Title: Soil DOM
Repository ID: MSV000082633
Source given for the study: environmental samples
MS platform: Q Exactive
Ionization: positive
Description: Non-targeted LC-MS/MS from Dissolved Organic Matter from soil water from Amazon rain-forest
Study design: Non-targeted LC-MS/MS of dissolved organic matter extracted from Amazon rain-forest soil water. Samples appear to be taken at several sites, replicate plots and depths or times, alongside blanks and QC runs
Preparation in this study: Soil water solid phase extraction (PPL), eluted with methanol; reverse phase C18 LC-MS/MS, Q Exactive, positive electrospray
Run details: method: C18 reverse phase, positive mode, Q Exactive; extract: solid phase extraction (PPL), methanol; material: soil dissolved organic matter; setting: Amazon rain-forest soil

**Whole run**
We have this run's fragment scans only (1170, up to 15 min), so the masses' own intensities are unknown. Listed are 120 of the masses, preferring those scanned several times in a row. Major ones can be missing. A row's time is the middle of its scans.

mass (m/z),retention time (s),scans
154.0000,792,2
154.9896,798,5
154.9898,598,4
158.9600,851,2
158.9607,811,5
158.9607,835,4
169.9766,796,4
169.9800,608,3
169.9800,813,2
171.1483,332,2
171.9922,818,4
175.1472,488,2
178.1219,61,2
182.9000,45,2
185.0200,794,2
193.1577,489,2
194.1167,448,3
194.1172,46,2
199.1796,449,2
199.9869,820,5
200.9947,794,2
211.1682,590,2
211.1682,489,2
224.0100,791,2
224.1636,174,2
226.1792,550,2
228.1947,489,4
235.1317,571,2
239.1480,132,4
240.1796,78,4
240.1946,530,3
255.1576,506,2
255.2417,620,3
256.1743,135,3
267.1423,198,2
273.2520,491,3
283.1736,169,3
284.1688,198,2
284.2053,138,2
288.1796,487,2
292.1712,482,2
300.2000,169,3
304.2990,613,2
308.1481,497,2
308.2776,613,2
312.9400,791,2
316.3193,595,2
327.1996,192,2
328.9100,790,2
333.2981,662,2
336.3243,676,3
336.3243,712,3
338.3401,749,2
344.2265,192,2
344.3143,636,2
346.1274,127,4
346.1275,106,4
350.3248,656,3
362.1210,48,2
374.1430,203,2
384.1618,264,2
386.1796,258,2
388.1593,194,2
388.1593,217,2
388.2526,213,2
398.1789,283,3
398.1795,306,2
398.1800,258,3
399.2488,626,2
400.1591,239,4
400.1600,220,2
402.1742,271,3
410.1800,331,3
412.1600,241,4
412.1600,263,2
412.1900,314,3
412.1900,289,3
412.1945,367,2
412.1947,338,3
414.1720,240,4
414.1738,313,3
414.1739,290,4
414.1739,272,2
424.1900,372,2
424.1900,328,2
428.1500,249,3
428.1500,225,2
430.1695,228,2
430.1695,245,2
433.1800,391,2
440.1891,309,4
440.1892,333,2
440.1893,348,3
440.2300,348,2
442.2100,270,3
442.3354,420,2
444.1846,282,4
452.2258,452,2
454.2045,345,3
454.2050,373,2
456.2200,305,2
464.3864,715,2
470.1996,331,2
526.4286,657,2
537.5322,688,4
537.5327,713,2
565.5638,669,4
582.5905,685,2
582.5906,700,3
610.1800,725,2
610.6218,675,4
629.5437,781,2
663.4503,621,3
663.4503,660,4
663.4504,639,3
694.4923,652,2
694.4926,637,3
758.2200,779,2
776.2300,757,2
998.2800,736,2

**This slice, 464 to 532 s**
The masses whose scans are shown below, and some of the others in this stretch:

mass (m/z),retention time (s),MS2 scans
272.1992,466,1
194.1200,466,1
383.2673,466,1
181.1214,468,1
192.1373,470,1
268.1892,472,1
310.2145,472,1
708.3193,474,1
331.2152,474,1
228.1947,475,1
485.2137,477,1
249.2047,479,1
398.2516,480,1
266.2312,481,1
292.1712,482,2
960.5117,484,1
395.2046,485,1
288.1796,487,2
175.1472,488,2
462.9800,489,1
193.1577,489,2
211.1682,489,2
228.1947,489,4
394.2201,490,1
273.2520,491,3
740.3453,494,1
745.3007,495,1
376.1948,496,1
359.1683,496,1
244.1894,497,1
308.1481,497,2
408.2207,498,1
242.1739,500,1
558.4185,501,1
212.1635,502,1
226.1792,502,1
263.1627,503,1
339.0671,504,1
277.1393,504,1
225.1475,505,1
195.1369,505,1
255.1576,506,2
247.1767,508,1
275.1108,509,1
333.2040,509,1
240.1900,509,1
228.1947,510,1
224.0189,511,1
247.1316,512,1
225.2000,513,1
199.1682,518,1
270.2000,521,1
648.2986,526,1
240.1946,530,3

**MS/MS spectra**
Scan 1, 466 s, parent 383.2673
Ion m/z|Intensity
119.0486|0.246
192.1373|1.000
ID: The ion is C24H35N2O2+. Confidence 0.97.
Assigned peaks: 192.1373 C12H18NO+ loss of C12H17NO; 119.0486 C8H7O+

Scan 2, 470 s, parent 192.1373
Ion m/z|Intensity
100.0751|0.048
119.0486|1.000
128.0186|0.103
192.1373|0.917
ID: The ion is C12H18NO+. Confidence 1.00.
Assigned peaks: 192.1373 C12H18NO+ (precursor); 119.0486 C8H7O+ loss of C4H11N; 100.0751 C5H10NO+ loss of C7H8

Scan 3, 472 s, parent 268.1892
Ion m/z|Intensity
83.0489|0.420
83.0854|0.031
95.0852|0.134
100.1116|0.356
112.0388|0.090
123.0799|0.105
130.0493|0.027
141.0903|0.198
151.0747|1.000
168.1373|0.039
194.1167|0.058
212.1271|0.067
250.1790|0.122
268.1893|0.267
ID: The ion is C15H26NO3+. Confidence 0.99.
Assigned peaks: 268.1893 C15H26NO3+ (precursor); 250.1790 C15H24NO2+ loss of H2O; 212.1271 C11H18NO3+ loss of C4H8; 194.1167 C11H16NO2+ loss of C4H10O; 151.0747 C9H11O2+ loss of C6H15NO; 141.0903 C8H13O2+ loss of C7H13NO; 123.0799 C8H11O+ loss of C7H15NO2; 112.0388 C5H6NO2+ loss of C10H20O; 100.1116 C6H14N+ loss of C9H12O3; 95.0852 C7H11+ loss of C8H15NO3; 83.0489 C5H7O+ loss of C10H19NO2

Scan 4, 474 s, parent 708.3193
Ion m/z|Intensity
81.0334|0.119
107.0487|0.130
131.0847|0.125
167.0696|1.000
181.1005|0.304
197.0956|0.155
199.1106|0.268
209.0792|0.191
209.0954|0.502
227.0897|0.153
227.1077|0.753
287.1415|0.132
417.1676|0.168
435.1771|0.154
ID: Ion formula probably C35H50NO14+. Confidence 0.60.
Assigned peaks: 287.1415 C21H19O+; 227.0897 C11H15O5+; 209.0954 C15H13O+; 209.0792 C11H13O4+; 199.1106 C14H15O+; 197.0956 C14H13O+; 181.1005 C14H13+; 167.0696 C9H11O3+; 131.0847 C10H11+; 107.0487 C7H7O+; 81.0334 C5H5O+

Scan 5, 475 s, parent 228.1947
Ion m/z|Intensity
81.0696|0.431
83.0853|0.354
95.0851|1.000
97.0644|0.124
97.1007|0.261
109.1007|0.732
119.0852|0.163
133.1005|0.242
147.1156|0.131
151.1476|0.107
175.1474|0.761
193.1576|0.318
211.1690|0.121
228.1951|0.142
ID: The ion is C13H26NO2+. Confidence 1.00. Likely class: Fatty Acyls.
Assigned peaks: 228.1951 C13H26NO2+ (precursor); 211.1690 C13H23O2+ loss of NH3; 193.1576 C13H21O+ loss of H2O + NH3; 175.1474 C13H19+ loss of 2 H2O + NH3; 151.1476 C11H19+ loss of C2H7NO2; 147.1156 C11H15+; 133.1005 C10H13+; 119.0852 C9H11+; 109.1007 C8H13+ loss of C5H13NO2; 97.1007 C7H13+ loss of C6H13NO2; 97.0644 C6H9O+ loss of C7H17NO; 95.0851 C7H11+ loss of C6H15NO2; 83.0853 C6H11+ loss of C7H15NO2; 81.0696 C6H9+ loss of C7H17NO2

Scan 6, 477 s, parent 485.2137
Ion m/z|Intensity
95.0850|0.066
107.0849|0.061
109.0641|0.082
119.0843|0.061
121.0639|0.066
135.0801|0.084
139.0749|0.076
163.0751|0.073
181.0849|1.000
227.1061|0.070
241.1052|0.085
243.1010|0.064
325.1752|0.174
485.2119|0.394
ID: Ion formula probably C27H33O8+. Confidence 0.60.
Assigned peaks: 485.2119 C27H33O8+ (precursor); 243.1010 C15H15O3+; 241.1052 C12H17O5+; 227.1061 C15H15O2+; 181.0849 C10H13O3+; 163.0751 C10H11O2+; 139.0749 C8H11O2+; 135.0801 C9H11O+; 121.0639 C8H9O+; 119.0843 C9H11+; 109.0641 C7H9O+; 107.0849 C8H11+; 95.0850 C7H11+

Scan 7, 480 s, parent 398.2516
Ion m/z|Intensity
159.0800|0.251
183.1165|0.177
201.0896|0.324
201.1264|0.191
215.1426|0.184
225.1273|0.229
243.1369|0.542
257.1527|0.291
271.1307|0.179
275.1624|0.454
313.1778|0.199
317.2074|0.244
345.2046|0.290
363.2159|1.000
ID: Ion formula probably C21H36NO6+. Confidence 0.85.
Assigned peaks: 363.2159 C21H31O5+ loss of H2O + NH3; 345.2046 C21H29O4+ loss of 2 H2O + NH3; 313.1778 C20H25O3+; 215.1426 C15H19O+; 201.1264 C14H17O+; 201.0896 C13H13O2+; 183.1165 C14H15+; 159.0800 C11H11O+

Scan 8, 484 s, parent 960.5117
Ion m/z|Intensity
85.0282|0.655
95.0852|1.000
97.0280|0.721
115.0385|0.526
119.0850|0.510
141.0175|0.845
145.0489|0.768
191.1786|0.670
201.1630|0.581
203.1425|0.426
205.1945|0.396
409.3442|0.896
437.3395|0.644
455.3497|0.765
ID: Level 3: related to the [M+NH4]+ ion of a known compound, CC1(C)CCC2(C(=O)OC3OC(CO)C(O)C(O)C3O)C(O)CC3(C)C(=CCC4C5(C)CCC(OC6OC(C(=O)O)C(OC7OCC(O)C(O)C7O)C(OC7OCC(O)(CO)C7O)C6O)C(C)(C)C5CCC43C)C2C1, with -C5H8O4 (-132.0423 Da). Likely C47H74O19, observed as [M+NH4]+. The scaffold is a hypothesis.
Assigned peaks: 455.3497 C30H47O3+; 437.3395 C30H45O2+; 409.3442 C29H45O+; 205.1945 C15H25+; 203.1425 C14H19O+; 201.1630 C15H21+; 191.1786 C14H23+; 119.0850 C9H11+; 115.0385 C5H7O3+; 97.0280 C5H5O2+; 95.0852 C7H11+

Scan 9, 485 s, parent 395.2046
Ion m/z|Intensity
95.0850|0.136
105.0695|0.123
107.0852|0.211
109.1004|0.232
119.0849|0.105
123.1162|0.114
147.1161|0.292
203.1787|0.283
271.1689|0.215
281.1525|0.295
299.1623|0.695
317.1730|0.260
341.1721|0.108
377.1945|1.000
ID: Likely formula C21H30O7 ([M+H]+, ion C21H31O7+). Confidence 0.94.
Assigned peaks: 377.1945 C21H29O6+ loss of H2O; 341.1721 C21H25O4+ loss of 3 H2O; 317.1730 C19H25O4+ loss of C2H6O3; 299.1623 C19H23O3+; 281.1525 C19H21O2+; 271.1689 C18H23O2+ loss of C3H8O5; 203.1787 C15H23+ loss of C6H8O7; 147.1161 C11H15+; 123.1162 C9H15+; 119.0849 C9H11+; 109.1004 C8H13+; 107.0852 C8H11+; 105.0695 C8H9+; 95.0850 C7H11+

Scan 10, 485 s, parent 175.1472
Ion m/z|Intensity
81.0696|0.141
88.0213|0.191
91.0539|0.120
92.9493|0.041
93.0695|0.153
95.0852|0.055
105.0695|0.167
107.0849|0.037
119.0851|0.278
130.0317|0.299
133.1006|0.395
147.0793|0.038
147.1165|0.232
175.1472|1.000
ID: The ion is C13H19+. May be an in-source fragment. Confidence 1.00.
Assigned peaks: 175.1472 C13H19+ (precursor); 147.1165 C11H15+ loss of C2H4; 133.1006 C10H13+ loss of C3H6; 119.0851 C9H11+ loss of C4H8; 107.0849 C8H11+ loss of C5H8; 105.0695 C8H9+ loss of C5H10; 95.0852 C7H11+ loss of C6H8; 93.0695 C7H9+ loss of C6H10; 91.0539 C7H7+ loss of C6H12; 81.0696 C6H9+ loss of C7H10

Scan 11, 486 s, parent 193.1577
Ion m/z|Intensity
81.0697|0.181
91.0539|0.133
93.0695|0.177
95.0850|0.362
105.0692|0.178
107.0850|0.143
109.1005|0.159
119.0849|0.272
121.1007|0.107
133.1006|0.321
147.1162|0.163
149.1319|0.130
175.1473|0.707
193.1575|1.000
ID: The ion is C13H21O+. May be an in-source fragment. Confidence 1.00.
Assigned peaks: 193.1575 C13H21O+ (precursor); 175.1473 C13H19+ loss of H2O; 149.1319 C11H17+ loss of C2H4O; 147.1162 C11H15+ loss of C2H6O; 133.1006 C10H13+ loss of C3H8O; 121.1007 C9H13+ loss of C4H8O; 119.0849 C9H11+ loss of C4H10O; 109.1005 C8H13+ loss of C5H8O; 107.0850 C8H11+ loss of C5H10O; 105.0692 C8H9+ loss of C5H12O; 95.0850 C7H11+ loss of C6H10O; 93.0695 C7H9+ loss of C6H12O; 91.0539 C7H7+ loss of C6H14O; 81.0697 C6H9+ loss of C7H12O

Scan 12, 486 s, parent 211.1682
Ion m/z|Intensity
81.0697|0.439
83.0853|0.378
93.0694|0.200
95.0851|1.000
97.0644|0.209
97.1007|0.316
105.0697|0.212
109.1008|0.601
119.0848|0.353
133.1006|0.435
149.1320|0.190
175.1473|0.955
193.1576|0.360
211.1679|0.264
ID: The ion is C13H23O2+. Confidence 1.00.
Assigned peaks: 211.1679 C13H23O2+ (precursor); 193.1576 C13H21O+ loss of H2O; 175.1473 C13H19+ loss of 2 H2O; 149.1320 C11H17+ loss of C2H6O2; 133.1006 C10H13+; 109.1008 C8H13+ loss of C5H10O2; 105.0697 C8H9+; 97.1007 C7H13+ loss of C6H10O2; 97.0644 C6H9O+ loss of C7H14O; 95.0851 C7H11+ loss of C6H12O2; 93.0694 C7H9+ loss of C6H14O2; 83.0853 C6H11+ loss of C7H12O2; 81.0697 C6H9+ loss of C7H14O2

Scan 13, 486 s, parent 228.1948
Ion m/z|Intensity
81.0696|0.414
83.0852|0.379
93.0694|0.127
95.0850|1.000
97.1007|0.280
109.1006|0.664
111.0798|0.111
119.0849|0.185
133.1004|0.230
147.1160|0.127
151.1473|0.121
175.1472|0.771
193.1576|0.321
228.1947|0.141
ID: The ion is C13H26NO2+. Confidence 1.00. Likely class: Fatty Acyls.
Assigned peaks: 228.1947 C13H26NO2+ (precursor); 193.1576 C13H21O+ loss of H2O + NH3; 175.1472 C13H19+ loss of 2 H2O + NH3; 151.1473 C11H19+ loss of C2H7NO2; 147.1160 C11H15+; 133.1004 C10H13+; 119.0849 C9H11+; 111.0798 C7H11O+ loss of C6H15NO; 109.1006 C8H13+ loss of C5H13NO2; 97.1007 C7H13+ loss of C6H13NO2; 95.0850 C7H11+ loss of C6H15NO2; 93.0694 C7H9+; 83.0852 C6H11+ loss of C7H15NO2; 81.0696 C6H9+ loss of C7H17NO2

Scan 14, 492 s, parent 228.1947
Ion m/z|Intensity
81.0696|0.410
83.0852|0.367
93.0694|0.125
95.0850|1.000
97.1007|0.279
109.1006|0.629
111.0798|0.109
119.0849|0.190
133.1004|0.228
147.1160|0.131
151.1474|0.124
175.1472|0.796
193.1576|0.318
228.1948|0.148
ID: The ion is C13H26NO2+. Confidence 1.00.
Assigned peaks: 228.1948 C13H26NO2+ (precursor); 193.1576 C13H21O+ loss of H2O + NH3; 175.1472 C13H19+ loss of 2 H2O + NH3; 151.1474 C11H19+ loss of C2H7NO2; 147.1160 C11H15+; 133.1004 C10H13+; 119.0849 C9H11+; 111.0798 C7H11O+ loss of C6H15NO; 109.1006 C8H13+ loss of C5H13NO2; 97.1007 C7H13+ loss of C6H13NO2; 95.0850 C7H11+ loss of C6H15NO2; 93.0694 C7H9+; 83.0852 C6H11+ loss of C7H15NO2; 81.0696 C6H9+ loss of C7H17NO2

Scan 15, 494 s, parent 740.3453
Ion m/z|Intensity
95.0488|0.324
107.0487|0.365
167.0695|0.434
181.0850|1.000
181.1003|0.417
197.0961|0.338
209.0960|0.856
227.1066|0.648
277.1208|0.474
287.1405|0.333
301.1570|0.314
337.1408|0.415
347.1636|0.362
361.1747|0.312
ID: Low-mass fragments fit 107.0487 C7H7O+, 95.0488 C6H7O+.

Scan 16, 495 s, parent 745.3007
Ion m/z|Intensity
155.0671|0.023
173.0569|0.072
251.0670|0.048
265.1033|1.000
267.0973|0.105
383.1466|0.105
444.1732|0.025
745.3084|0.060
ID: Ranked ion formulas (unconfirmed): C36H50NaO15+, score 0.44.

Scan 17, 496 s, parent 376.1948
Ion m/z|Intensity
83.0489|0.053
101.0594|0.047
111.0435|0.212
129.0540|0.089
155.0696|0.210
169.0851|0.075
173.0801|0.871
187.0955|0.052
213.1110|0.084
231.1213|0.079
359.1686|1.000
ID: Likely formula C17H26O8 ([M+NH4]+, ion C17H30NO8+). Confidence 0.99.
Assigned peaks: 359.1686 C17H27O8+ loss of NH3; 231.1213 C11H19O5+ loss of C6H11NO3; 213.1110 C11H17O4+ loss of C6H13NO4; 187.0955 C9H15O4+ loss of C8H15NO4; 173.0801 C8H13O4+; 169.0851 C9H13O3+; 155.0696 C8H11O3+; 129.0540 C6H9O3+; 111.0435 C6H7O2+; 101.0594 C5H9O2+; 83.0489 C5H7O+

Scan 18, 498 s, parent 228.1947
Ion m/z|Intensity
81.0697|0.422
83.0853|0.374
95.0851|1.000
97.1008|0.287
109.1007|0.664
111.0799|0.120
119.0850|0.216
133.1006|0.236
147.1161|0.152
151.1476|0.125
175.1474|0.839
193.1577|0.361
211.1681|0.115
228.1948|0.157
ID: The ion is C13H26NO2+. Confidence 1.00. Likely class: Fatty Acyls.
Assigned peaks: 228.1948 C13H26NO2+ (precursor); 211.1681 C13H23O2+ loss of NH3; 193.1577 C13H21O+ loss of H2O + NH3; 175.1474 C13H19+ loss of 2 H2O + NH3; 151.1476 C11H19+ loss of C2H7NO2; 147.1161 C11H15+; 133.1006 C10H13+; 119.0850 C9H11+; 111.0799 C7H11O+ loss of C6H15NO; 109.1007 C8H13+ loss of C5H13NO2; 97.1008 C7H13+ loss of C6H13NO2; 95.0851 C7H11+ loss of C6H15NO2; 83.0853 C6H11+ loss of C7H15NO2; 81.0697 C6H9+ loss of C7H17NO2

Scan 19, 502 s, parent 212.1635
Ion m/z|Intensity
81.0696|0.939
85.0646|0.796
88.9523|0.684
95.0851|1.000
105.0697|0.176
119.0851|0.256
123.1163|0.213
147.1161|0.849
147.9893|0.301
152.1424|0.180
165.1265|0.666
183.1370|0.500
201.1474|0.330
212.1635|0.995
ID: The ion is C12H22NO2+. Confidence 1.00.
Assigned peaks: 212.1635 C12H22NO2+ (precursor); 183.1370 C11H19O2+ loss of CH3N; 165.1265 C11H17O+ loss of CH5NO; 152.1424 C10H18N+ loss of C2H4O2; 147.1161 C11H15+; 123.1163 C9H15+ loss of C3H7NO2; 119.0851 C9H11+; 105.0697 C8H9+; 95.0851 C7H11+ loss of C5H11NO2; 85.0646 C5H9O+ loss of C7H13NO; 81.0696 C6H9+ loss of C6H13NO2

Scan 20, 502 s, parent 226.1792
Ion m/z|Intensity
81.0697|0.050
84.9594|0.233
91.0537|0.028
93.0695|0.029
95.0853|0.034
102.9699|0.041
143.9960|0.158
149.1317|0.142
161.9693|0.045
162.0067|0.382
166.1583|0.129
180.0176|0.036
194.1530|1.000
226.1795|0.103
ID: Ion formula probably C13H24NO2+. This ion alone may not settle the call. Confidence 0.84.
Assigned peaks: 226.1795 C13H24NO2+ (precursor); 194.1530 C12H20NO+ loss of CH4O; 166.1583 C11H20N+ loss of C2H4O2; 149.1317 C11H17+ loss of C2H7NO2; 81.0697 C6H9+ loss of C7H15NO2

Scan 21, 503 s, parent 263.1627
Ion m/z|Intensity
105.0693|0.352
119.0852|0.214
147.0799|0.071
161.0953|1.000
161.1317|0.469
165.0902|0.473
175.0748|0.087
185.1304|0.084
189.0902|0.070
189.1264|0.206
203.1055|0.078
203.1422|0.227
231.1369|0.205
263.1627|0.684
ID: The ion is C16H23O3+. Confidence 1.00.
Ranked candidates for C16H22O3 [M+H]+: 0.07 C=C1C(=O)CC2C3CCC(C(=O)OC)C12CC3(C)C; 0.05 subergorgic acid methyl ester, COC(=O)C1=CC2(C)CCC3C(C)CC(=O)C32C1C; 0.88 other
Assigned peaks: 263.1627 C16H23O3+ (precursor); 231.1369 C15H19O2+ loss of CH4O; 203.1422 C14H19O+ loss of C2H4O2; 203.1055 C13H15O2+ loss of C3H8O; 189.1264 C13H17O+ loss of C3H6O2; 189.0902 C12H13O2+ loss of C4H10O; 175.0748 C11H11O2+ loss of C5H12O; 165.0902 C10H13O2+ loss of C6H10O; 161.1317 C12H17+ loss of C4H6O3; 161.0953 C11H13O+ loss of C5H10O2; 147.0799 C10H11O+ loss of C6H12O2; 119.0852 C9H11+ loss of C7H12O3; 105.0693 C8H9+ loss of C8H14O3

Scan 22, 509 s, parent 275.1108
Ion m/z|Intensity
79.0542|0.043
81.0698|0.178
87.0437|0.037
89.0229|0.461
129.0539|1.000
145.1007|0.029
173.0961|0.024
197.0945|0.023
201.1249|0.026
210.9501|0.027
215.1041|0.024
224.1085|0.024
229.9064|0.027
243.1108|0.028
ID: Ion formula probably C12H19O7+. This ion alone may not settle the call. Confidence 0.69.
Assigned peaks: 129.0539 C6H9O3+ loss of C6H10O4; 89.0229 C3H5O3+ loss of C9H14O4; 81.0698 C6H9+ loss of C6H10O7; 79.0542 C6H7+ loss of C6H12O7

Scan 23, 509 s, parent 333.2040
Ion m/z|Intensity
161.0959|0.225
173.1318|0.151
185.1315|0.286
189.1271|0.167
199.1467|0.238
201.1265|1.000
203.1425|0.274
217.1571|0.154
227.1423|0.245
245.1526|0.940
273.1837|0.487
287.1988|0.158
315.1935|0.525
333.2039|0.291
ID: The ion is C20H29O4+. Confidence 0.99.
Assigned peaks: 333.2039 C20H29O4+ (precursor); 315.1935 C20H27O3+ loss of H2O; 287.1988 C19H27O2+ loss of CH2O2; 273.1837 C18H25O2+ loss of C2H4O2; 245.1526 C16H21O2+ loss of C4H8O2; 227.1423 C16H19O+ loss of C4H10O3; 217.1571 C15H21O+ loss of C5H8O3; 203.1425 C14H19O+ loss of C6H10O3; 201.1265 C14H17O+ loss of C6H12O3; 199.1467 C15H19+ loss of C5H10O4; 189.1271 C13H17O+ loss of C7H12O3; 185.1315 C14H17+ loss of C6H12O4; 173.1318 C13H17+ loss of C7H12O4; 161.0959 C11H13O+ loss of C9H16O3

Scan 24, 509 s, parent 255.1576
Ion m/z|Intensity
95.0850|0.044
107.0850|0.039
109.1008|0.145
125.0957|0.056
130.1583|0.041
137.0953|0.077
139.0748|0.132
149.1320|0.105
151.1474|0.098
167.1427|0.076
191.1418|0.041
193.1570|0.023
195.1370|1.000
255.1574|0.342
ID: The ion is C14H23O4+. Confidence 0.99.
Assigned peaks: 255.1574 C14H23O4+ (precursor); 195.1370 C12H19O2+ loss of C2H4O2; 191.1418 C13H19O+ loss of CH2O2 + H2O; 167.1427 C11H19O+ loss of C3H4O3; 151.1474 C11H19+ loss of C3H4O4; 149.1320 C11H17+ loss of C3H6O4; 139.0748 C8H11O2+ loss of C6H12O2; 137.0953 C9H13O+ loss of C5H10O3; 125.0957 C8H13O+ loss of C6H10O3; 109.1008 C8H13+ loss of C6H10O4; 95.0850 C7H11+ loss of C7H12O4

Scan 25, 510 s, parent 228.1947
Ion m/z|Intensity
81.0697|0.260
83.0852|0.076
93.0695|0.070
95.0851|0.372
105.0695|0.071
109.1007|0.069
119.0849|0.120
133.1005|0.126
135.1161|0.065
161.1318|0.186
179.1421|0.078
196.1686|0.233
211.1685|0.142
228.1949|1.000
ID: Likely formula C13H25NO2 ([M+H]+, ion C13H26NO2+). Confidence 0.89.
Assigned peaks: 228.1949 C13H26NO2+ (precursor); 211.1685 C13H23O2+ loss of NH3; 196.1686 C12H22NO+ loss of CH4O; 179.1421 C12H19O+; 161.1318 C12H17+; 135.1161 C10H15+; 133.1005 C10H13+; 119.0849 C9H11+; 109.1007 C8H13+ loss of C5H13NO2; 105.0695 C8H9+; 95.0851 C7H11+ loss of C6H15NO2; 93.0695 C7H9+; 83.0852 C6H11+ loss of C7H15NO2; 81.0697 C6H9+ loss of C7H17NO2

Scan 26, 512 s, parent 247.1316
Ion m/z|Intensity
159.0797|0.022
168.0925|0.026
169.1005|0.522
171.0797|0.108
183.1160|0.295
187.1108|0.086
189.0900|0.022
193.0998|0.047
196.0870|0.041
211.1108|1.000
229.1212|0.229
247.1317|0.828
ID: The ion is C15H19O3+. Confidence 1.00.
Assigned peaks: 247.1317 C15H19O3+ (precursor); 229.1212 C15H17O2+ loss of H2O; 211.1108 C15H15O+ loss of 2 H2O; 193.0998 C15H13+ loss of 3 H2O; 187.1108 C13H15O+ loss of C2H4O2; 183.1160 C14H15+ loss of CH2O2 + H2O; 171.0797 C12H11O+ loss of C3H8O2; 169.1005 C13H13+ loss of C2H6O3

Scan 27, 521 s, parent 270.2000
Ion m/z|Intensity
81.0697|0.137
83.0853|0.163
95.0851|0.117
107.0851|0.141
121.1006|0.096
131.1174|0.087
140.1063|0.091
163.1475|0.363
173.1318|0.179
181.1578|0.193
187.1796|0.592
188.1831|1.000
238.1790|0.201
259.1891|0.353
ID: Low-mass fragments fit 163.1475 C12H19+, 121.1006 C9H13+, 107.0851 C8H11+, 95.0851 C7H11+, 83.0853 C6H11+, 81.0697 C6H9+.

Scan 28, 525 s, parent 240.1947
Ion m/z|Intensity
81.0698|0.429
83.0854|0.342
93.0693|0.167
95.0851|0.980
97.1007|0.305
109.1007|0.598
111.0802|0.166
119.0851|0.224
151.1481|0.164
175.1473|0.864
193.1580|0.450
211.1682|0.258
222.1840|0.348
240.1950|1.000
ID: The ion is C14H26NO2+. Confidence 1.00.
Assigned peaks: 240.1950 C14H26NO2+ (precursor); 222.1840 C14H24NO+ loss of H2O; 211.1682 C13H23O2+ loss of CH3N; 193.1580 C13H21O+ loss of CH5NO; 175.1473 C13H19+; 151.1481 C11H19+ loss of C3H7NO2; 119.0851 C9H11+; 111.0802 C7H11O+ loss of C7H15NO; 109.1007 C8H13+ loss of C6H13NO2; 97.1007 C7H13+ loss of C7H13NO2; 95.0851 C7H11+ loss of C7H15NO2; 93.0693 C7H9+ loss of C7H17NO2; 83.0854 C6H11+ loss of C8H15NO2; 81.0698 C6H9+ loss of C8H17NO2

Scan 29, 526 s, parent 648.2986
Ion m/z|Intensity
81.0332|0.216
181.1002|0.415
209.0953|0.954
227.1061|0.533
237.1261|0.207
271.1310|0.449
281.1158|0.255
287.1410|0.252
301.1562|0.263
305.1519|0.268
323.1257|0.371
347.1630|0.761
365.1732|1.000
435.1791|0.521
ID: Ion formula probably C33H46NO12+. Confidence 0.60.
Assigned peaks: 365.1732 C23H25O4+; 347.1630 C23H23O3+; 323.1257 C20H19O4+; 305.1519 C21H21O2+; 301.1562 C22H21O+; 287.1410 C21H19O+; 281.1158 C18H17O3+; 271.1310 C17H19O3+; 237.1261 C17H17O+; 227.1061 C15H15O2+; 209.0953 C15H13O+; 181.1002 C14H13+; 81.0332 C5H5O+

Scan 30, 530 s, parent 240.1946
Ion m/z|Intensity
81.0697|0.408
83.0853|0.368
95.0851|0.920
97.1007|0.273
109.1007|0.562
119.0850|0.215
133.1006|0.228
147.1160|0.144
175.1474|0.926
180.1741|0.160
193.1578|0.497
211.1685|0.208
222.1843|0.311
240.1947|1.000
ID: The ion is C14H26NO2+. Confidence 1.00.
Assigned peaks: 240.1947 C14H26NO2+ (precursor); 222.1843 C14H24NO+ loss of H2O; 211.1685 C13H23O2+ loss of CH3N; 193.1578 C13H21O+ loss of CH5NO; 180.1741 C12H22N+ loss of C2H4O2; 175.1474 C13H19+; 147.1160 C11H15+; 119.0850 C9H11+; 109.1007 C8H13+ loss of C6H13NO2; 97.1007 C7H13+ loss of C7H13NO2; 95.0851 C7H11+ loss of C7H15NO2; 83.0853 C6H11+ loss of C8H15NO2; 81.0697 C6H9+ loss of C8H17NO2

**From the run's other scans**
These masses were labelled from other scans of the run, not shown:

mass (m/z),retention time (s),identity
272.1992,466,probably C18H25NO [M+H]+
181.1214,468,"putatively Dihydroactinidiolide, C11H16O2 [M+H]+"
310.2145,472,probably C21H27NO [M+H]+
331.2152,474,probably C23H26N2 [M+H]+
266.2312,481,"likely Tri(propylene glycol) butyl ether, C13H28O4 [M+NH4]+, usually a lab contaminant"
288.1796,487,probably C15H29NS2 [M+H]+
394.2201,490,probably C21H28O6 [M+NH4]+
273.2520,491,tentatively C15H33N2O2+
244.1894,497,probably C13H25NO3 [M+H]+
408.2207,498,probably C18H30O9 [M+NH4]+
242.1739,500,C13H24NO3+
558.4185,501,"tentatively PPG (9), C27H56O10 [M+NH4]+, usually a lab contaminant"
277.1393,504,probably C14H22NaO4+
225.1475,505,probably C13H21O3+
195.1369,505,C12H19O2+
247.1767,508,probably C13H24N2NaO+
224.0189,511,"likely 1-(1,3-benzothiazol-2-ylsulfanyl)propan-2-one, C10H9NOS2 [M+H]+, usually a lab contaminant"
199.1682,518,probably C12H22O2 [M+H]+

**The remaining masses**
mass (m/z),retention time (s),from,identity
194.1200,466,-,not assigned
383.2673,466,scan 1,C24H35N2O2+
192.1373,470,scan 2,C12H18NO+
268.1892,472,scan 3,C15H26NO3+
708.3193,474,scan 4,tentatively C35H50NO14+
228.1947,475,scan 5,C13H26NO2+
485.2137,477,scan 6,tentatively C27H33O8+
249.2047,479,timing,"probably [M+H]+ of the molecule that gives 266.2312 (likely Tri(propylene glycol) butyl ether), usually a lab contaminant"
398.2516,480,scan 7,tentatively C21H36NO6+
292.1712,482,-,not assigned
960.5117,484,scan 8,probably C47H74O19 [M+NH4]+
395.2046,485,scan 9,probably C21H30O7 [M+H]+
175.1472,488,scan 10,C13H19+
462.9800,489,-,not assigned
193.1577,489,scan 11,C13H21O+
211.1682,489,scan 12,C13H23O2+
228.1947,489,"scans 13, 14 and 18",C13H26NO2+
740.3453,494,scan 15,not assigned
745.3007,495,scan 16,not assigned
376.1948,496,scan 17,probably C17H26O8 [M+NH4]+
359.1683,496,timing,probably [M+H]+ of the molecule that gives 376.1948 (C17H26O8)
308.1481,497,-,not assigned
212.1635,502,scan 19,C12H22NO2+
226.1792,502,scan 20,tentatively C13H24NO2+
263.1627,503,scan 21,C16H23O3+
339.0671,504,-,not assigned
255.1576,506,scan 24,C14H23O4+
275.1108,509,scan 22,tentatively C12H19O7+
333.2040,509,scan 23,C20H29O4+
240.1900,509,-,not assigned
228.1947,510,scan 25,probably C13H25NO2 [M+H]+
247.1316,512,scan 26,C15H19O3+
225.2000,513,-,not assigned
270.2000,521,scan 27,not assigned
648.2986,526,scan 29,tentatively C33H46NO12+
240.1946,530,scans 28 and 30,C14H26NO2+

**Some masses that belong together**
- At 481 s, 2 masses probably come from one molecule, likely Tri(propylene glycol) butyl ether (C13H28O4), usually a lab contaminant: 266.2312 [M+NH4]+ and 249.2047 [M+H]+.
- At 496 s, 2 masses probably come from one molecule, C17H26O8: 376.1948 [M+NH4]+ and 359.1683 [M+H]+.